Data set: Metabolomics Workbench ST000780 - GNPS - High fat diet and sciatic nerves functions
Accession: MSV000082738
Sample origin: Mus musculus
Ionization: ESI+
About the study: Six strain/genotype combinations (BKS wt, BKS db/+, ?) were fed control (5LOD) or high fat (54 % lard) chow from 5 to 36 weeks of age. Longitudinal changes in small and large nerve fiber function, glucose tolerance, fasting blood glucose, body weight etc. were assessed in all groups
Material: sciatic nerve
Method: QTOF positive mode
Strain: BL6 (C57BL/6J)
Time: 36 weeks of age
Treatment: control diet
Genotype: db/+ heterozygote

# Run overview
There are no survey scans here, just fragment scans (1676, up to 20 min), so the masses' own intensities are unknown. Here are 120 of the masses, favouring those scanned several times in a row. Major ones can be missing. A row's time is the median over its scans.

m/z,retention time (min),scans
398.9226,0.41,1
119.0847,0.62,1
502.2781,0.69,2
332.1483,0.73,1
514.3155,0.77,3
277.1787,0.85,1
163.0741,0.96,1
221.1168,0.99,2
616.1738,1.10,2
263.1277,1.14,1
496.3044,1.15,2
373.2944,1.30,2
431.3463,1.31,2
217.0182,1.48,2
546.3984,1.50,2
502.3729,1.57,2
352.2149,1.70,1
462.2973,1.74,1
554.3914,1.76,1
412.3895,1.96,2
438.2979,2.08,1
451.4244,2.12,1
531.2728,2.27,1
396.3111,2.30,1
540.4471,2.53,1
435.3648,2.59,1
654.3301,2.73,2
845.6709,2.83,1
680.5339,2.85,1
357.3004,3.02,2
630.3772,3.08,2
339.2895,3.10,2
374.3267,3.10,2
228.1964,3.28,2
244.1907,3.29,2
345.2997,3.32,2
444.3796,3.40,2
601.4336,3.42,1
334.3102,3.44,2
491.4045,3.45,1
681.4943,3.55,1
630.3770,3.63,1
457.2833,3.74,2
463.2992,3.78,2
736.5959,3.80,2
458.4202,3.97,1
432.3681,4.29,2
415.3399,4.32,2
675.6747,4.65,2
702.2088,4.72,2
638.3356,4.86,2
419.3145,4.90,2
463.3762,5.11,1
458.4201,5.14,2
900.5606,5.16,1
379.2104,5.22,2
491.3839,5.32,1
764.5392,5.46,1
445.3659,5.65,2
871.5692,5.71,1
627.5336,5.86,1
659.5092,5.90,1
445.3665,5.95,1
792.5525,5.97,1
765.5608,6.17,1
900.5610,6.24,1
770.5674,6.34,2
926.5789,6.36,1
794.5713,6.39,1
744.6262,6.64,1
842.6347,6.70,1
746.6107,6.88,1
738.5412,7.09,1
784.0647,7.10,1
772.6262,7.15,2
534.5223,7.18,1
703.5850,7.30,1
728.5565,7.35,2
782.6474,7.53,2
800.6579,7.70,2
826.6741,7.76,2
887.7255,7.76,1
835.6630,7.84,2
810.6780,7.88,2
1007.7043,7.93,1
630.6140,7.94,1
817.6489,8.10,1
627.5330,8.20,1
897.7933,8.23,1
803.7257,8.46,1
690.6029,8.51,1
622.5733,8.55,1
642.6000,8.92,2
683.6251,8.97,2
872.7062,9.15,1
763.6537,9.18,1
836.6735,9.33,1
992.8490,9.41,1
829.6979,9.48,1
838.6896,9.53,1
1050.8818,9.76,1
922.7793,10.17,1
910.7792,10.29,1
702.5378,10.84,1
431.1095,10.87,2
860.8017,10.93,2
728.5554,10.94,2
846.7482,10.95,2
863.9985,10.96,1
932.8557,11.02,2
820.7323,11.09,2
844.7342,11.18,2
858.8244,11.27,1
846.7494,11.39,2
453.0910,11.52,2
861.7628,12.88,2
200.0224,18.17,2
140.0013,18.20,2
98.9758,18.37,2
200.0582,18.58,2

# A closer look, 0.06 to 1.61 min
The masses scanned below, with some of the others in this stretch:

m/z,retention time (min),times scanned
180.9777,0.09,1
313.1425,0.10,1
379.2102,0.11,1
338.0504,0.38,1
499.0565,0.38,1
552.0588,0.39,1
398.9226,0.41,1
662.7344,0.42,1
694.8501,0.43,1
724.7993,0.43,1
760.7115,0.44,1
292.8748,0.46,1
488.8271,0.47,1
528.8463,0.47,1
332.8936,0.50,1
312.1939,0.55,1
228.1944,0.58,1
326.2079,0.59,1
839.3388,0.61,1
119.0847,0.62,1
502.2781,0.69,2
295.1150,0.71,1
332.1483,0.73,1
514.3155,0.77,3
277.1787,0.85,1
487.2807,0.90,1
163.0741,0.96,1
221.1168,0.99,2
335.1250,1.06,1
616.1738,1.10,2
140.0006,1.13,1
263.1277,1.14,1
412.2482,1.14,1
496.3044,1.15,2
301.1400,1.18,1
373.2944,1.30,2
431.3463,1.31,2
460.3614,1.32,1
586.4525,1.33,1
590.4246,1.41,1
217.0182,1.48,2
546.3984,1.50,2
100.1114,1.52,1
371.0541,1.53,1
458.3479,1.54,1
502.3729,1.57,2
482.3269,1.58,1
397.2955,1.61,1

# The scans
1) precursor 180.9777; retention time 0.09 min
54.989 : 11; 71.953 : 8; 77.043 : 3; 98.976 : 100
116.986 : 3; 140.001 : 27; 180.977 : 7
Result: Reads as inorganic or metal-containing ion.

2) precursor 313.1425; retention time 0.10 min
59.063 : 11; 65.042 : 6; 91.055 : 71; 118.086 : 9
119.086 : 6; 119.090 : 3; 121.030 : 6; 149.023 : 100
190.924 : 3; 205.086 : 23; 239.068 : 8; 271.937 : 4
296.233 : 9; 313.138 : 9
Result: Tentatively Benzyl butyl phthalate, CCCCOC(=O)c1ccccc1C(=O)OCc1ccccc1 or a related isomer (C19H20O4, [M+H]+). The call may need more than this one scan.
Peak formulas, by exact mass:
- 205.086 C12H13O3+
- 149.023 C8H5O3+
- 119.086 C9H11+
- 91.055 C7H7+

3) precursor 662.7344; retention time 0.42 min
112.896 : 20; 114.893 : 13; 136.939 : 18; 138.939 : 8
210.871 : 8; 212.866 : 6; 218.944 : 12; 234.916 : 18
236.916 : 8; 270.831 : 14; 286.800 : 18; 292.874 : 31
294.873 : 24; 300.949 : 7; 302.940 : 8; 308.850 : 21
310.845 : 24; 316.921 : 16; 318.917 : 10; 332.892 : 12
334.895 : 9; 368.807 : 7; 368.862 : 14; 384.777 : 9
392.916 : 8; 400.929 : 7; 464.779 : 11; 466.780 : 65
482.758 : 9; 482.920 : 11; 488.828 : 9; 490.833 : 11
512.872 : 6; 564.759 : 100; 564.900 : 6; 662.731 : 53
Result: Reads as inorganic or metal-containing ion.

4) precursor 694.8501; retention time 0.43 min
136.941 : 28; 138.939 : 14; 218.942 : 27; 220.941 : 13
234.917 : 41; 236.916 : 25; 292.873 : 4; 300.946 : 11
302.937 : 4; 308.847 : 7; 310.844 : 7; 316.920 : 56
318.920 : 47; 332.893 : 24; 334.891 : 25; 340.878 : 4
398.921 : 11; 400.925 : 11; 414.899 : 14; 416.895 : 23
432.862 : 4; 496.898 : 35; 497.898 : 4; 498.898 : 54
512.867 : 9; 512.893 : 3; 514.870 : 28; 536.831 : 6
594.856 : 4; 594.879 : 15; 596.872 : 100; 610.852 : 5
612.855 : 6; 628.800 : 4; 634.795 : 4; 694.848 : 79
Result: Reads as inorganic or metal-containing ion.

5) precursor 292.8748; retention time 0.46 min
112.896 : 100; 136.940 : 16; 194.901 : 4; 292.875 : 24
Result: Reads as salt cluster ion (C2H6O6ClPNaK2+).

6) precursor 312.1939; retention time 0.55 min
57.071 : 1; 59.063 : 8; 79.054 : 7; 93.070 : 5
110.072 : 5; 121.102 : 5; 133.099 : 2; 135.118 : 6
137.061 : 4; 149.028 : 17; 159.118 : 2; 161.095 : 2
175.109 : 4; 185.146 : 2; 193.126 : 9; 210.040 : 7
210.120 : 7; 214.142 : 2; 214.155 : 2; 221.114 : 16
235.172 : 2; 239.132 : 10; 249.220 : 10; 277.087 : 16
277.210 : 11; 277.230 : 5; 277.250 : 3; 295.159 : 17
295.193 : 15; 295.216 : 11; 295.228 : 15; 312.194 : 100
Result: Tentative composition C20H26NO2+.

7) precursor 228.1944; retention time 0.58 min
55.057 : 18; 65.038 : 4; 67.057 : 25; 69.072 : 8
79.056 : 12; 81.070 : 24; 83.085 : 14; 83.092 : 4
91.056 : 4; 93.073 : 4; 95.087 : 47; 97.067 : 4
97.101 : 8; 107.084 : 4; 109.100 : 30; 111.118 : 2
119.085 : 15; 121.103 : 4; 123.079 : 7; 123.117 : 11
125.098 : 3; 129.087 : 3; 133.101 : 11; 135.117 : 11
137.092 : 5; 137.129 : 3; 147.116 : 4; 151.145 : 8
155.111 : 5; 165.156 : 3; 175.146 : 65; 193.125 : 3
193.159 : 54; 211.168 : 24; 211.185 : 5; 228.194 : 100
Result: Composition C13H26NO2+; not identified further.
Peak formulas, by exact mass:
- 228.194 C13H26NO2+ precursor
- 211.168 C13H23O2+ (NH3 lost)
- 193.159 C13H21O+ (H2O + NH3 lost)
- 147.116 C11H15+
- 135.117 C10H15+
- 133.101 C10H13+
- 123.117 C9H15+
- 119.085 C9H11+
- 109.100 C8H13+
- 97.101 C7H13+
- 83.085 C6H11+
- 81.070 C6H9+
- 65.038 C5H5+

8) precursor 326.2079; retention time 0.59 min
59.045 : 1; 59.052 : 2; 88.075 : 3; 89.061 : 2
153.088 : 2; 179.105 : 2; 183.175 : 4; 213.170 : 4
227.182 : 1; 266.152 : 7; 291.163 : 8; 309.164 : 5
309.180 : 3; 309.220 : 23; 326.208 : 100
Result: By mass alone: 89.061 C4H9O2+, 88.075 C4H10NO+. No confident formula. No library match.

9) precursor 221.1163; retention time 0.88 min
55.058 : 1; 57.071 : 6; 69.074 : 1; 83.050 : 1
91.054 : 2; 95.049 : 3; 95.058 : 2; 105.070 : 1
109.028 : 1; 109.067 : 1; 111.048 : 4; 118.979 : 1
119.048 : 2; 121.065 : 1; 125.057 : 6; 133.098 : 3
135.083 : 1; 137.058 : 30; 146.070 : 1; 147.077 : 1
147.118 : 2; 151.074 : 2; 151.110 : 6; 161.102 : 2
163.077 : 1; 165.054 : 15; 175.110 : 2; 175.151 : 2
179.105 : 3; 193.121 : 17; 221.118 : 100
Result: Composition C13H17O3+; not identified further. A better scan would help confirm this.

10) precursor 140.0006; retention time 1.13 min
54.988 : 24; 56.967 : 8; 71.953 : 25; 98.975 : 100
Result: Reads as inorganic or metal-containing ion.

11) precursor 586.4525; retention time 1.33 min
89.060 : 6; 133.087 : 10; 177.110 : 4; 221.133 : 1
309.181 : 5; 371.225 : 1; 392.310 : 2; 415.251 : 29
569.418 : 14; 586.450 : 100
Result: By mass alone: 133.087 C6H13O3+, 89.060 C4H9O2+. No confident formula. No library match.

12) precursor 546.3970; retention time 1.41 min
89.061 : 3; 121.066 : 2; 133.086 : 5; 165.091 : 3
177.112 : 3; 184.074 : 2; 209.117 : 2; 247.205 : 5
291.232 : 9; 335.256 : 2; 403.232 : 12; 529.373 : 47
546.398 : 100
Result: C29H56NO8+; most likely C29H52O8 as [M+NH4]+. No structure assigned. Likely class: Benzene and substituted derivatives.
Peak formulas, by exact mass:
- 546.398 C29H56NO8+ precursor
- 529.373 C29H53O8+ (NH3 lost)
- 403.232 C20H35O8+
- 291.232 C19H31O2+
- 247.205 C17H27O+
- 209.117 C12H17O3+
- 165.091 C10H13O2+
- 121.066 C8H9O+
Structure candidates for C29H52O8 [M+NH4]+, most likely first:
- CCCCCCC(C)(C)c1ccc(OCCOCCOCCOCCOCCOCCOCCO)cc1 (31%)
- CCCCCCCCCc1ccc(OCCOCCOCCOCCOCCOCCOCCO)cc1 (15%)
- CCC(C)CCC(CC)c1ccc(OCCOCCOCCOCCOCCOCCOCCO)cc1 (5%)
- CC(C)CCCCCCc1ccc(OCCOCCOCCOCCOCCOCCOCCO)cc1 (4%)
- not listed (45%)

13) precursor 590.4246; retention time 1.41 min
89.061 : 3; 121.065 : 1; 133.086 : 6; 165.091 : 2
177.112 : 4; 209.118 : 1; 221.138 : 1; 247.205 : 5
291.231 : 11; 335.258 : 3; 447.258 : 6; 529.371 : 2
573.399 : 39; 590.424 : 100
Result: C31H60NO9+; most likely C31H56O9 as [M+NH4]+. No structure assigned.
Peak formulas, by exact mass:
- 590.424 C31H60NO9+ precursor
- 573.399 C31H57O9+ (NH3 lost)
- 447.258 C22H39O9+
- 291.231 C19H31O2+
- 247.205 C17H27O+
- 165.091 C10H13O2+
Structure candidates for C31H56O9 [M+NH4]+, most likely first:
- CCCCCCCCCc1ccc(OCCOCCOCCOCCOCCOCCOCCOCCO)cc1 (43%)
- CCCCCCC(C)(C)c1ccc(OCCOCCOCCOCCOCCOCCOCCOCCO)cc1 (11%)
- CCCCC(CCCC)c1ccc(OCCOCCOCCOCCOCCOCCOCCOCCO)cc1 (4%)
- CCC(C)CCC(CC)c1ccc(OCCOCCOCCOCCOCCOCCOCCOCCO)cc1 (4%)
- not listed (38%)

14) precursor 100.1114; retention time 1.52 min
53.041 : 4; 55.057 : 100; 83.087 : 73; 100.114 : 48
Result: Tentative composition C6H14N+. A better scan would help confirm this.

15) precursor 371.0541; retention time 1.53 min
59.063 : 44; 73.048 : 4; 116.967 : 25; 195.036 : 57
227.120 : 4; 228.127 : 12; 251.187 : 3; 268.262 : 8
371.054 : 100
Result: Reads as metal adduct ion. A better scan would help confirm this.

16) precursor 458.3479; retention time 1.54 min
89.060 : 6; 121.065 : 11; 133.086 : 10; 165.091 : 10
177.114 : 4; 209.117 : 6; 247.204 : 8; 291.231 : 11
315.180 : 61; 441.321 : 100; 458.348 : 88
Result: C25H48NO6+; most likely C25H44O6 as [M+NH4]+. No structure assigned.
Peak formulas, by exact mass:
- 458.348 C25H48NO6+ precursor
- 441.321 C25H45O6+ (NH3 lost)
- 315.180 C16H27O6+
- 209.117 C12H17O3+
- 165.091 C10H13O2+
- 121.065 C8H9O+
Structure candidates for C25H44O6 [M+NH4]+, most likely first:
- CCCCCCC(C)(C)c1ccc(OCCOCCOCCOCCOCCO)cc1 (50%)
- CCCCCCCCCc1ccc(OCCOCCOCCOCCOCCO)cc1 (6%)
- CCC(C)CCC(CC)c1ccc(OCCOCCOCCOCCOCCO)cc1 (4%)
- CCCCCC(C)(CC)c1ccc(OCCOCCOCCOCCOCCO)cc1 (4%)
- not listed (36%)

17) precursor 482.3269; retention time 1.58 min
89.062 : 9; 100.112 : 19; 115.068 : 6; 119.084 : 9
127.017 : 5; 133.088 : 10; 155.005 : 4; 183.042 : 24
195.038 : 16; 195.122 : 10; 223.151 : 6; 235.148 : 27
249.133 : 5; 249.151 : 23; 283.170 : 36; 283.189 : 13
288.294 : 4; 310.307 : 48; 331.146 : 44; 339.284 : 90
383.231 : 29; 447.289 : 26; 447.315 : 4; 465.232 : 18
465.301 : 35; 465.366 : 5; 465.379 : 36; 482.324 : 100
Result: Neutral losses: NH3 to 465.301, H2O + NH3 to 447.289. By mass alone: 100.112 C6H14N+. No confident formula. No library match.

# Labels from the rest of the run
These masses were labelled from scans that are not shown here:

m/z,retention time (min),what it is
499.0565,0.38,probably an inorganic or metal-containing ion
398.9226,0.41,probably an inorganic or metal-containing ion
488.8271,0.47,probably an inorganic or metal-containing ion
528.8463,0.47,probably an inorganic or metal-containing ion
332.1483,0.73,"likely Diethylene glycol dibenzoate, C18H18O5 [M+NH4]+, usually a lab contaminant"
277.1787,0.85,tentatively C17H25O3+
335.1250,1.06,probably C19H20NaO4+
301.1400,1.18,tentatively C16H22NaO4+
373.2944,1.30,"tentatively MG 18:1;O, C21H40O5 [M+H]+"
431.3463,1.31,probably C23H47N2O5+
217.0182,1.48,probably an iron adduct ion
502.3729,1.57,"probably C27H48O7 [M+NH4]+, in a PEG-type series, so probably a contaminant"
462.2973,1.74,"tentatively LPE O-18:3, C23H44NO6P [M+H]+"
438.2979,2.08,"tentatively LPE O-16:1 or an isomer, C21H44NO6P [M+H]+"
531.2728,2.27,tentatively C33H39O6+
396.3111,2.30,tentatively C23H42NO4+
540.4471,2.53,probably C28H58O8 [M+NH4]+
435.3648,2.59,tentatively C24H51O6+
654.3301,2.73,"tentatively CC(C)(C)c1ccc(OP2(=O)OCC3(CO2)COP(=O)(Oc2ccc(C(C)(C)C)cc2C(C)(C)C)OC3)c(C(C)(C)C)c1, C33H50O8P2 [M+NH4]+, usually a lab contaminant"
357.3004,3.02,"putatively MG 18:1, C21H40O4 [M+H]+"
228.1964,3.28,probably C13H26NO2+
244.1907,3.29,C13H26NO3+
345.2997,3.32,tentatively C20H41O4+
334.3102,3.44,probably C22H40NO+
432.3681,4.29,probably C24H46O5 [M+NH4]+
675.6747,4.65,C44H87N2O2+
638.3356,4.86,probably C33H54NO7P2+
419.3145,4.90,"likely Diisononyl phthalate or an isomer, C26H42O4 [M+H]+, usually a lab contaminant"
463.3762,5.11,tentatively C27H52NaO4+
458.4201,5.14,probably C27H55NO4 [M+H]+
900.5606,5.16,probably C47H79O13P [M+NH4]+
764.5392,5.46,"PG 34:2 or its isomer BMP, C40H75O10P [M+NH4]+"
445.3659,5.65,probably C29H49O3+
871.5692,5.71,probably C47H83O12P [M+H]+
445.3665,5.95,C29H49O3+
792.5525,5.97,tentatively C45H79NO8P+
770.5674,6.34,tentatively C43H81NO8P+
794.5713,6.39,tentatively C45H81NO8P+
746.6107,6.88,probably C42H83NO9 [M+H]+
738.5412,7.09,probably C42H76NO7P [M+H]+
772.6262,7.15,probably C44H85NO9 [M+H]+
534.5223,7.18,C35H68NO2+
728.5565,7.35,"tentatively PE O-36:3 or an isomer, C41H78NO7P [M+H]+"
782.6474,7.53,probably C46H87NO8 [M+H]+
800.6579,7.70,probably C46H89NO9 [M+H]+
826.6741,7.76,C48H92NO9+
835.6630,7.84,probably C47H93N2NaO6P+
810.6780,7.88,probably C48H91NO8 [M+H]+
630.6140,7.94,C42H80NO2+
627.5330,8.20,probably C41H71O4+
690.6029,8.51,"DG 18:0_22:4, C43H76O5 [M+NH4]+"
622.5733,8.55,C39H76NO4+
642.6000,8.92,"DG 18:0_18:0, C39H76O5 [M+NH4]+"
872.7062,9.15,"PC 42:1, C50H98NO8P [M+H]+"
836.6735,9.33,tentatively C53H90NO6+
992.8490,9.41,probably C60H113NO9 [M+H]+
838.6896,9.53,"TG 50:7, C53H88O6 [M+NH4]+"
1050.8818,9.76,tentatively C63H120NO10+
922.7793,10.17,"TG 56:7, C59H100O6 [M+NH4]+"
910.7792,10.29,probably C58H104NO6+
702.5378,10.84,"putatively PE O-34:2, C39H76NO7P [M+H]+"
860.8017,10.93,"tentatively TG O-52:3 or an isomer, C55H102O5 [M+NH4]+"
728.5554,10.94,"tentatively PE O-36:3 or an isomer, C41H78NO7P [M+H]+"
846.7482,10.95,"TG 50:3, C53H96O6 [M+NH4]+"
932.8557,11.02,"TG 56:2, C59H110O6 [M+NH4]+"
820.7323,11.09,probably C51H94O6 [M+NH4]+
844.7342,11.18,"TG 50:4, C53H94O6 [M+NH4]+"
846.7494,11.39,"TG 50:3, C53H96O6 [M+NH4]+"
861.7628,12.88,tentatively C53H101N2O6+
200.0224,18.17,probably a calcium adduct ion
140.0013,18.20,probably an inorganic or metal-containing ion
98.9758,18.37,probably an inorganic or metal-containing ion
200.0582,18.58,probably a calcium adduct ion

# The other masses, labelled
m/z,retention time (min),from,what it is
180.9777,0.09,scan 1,probably an inorganic or metal-containing ion
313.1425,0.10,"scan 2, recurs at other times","tentatively Benzyl butyl phthalate or an isomer, C19H20O4 [M+H]+, usually a lab contaminant (perhaps background, or a peak's tail)"
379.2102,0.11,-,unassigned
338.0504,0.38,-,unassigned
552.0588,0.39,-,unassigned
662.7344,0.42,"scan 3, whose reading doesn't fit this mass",unassigned
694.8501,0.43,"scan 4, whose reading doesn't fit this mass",unassigned
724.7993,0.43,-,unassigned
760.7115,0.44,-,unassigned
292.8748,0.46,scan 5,probably a salt cluster ion
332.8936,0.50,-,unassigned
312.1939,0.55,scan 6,tentatively C20H26NO2+
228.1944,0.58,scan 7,C13H26NO2+
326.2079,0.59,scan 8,unassigned
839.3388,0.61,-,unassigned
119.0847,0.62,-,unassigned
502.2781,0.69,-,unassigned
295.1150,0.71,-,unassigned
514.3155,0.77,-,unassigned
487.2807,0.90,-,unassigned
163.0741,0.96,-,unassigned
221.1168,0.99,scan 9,probably C13H17O3+
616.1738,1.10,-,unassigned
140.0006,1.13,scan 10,probably an inorganic or metal-containing ion
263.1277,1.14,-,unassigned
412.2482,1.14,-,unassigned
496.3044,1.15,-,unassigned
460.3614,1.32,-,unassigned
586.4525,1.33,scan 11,unassigned
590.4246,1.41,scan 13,"probably C31H56O9 [M+NH4]+, in a PEG-type series, so probably a contaminant"
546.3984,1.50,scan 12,"probably C29H52O8 [M+NH4]+, in a PEG-type series, so probably a contaminant"
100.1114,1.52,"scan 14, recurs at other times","tentatively C6H14N+ (perhaps background, or a peak's tail)"
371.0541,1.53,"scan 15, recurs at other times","probably a metal adduct ion (perhaps background, or a peak's tail)"
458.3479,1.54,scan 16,"probably C25H44O6 [M+NH4]+, in a PEG-type series, so probably a contaminant"
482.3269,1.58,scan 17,unassigned
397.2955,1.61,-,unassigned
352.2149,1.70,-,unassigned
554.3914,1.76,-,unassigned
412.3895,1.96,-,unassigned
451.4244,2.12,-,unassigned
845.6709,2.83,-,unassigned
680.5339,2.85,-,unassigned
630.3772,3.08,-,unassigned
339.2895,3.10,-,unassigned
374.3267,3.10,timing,probably [M+NH4]+ of the molecule that gives 357.3004 (putatively MG 18:1)
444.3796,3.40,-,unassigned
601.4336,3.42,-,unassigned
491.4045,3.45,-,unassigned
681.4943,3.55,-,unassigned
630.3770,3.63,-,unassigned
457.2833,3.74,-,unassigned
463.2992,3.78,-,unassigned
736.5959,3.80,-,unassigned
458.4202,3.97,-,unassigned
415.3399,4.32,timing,probably [M+H]+ of the molecule that gives 432.3681 (C24H46O5)
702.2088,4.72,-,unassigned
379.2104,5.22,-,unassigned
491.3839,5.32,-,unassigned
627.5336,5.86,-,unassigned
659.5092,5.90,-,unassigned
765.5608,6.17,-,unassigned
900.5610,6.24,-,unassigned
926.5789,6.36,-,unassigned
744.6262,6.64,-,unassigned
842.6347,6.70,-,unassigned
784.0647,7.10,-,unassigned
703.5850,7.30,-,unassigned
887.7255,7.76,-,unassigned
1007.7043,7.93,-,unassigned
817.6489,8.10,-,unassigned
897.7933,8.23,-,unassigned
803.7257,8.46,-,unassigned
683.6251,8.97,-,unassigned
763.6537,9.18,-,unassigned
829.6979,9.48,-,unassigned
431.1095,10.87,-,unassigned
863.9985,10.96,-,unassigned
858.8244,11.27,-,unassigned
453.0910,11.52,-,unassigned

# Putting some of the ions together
- At 3.02 min, 2 masses probably come from one molecule, putatively MG 18:1 (C21H40O4): 357.3004 [M+H]+ and 374.3267 [M+NH4]+.
- At 4.29 min, 2 masses probably come from one molecule, C24H46O5: 432.3681 [M+NH4]+ and 415.3399 [M+H]+.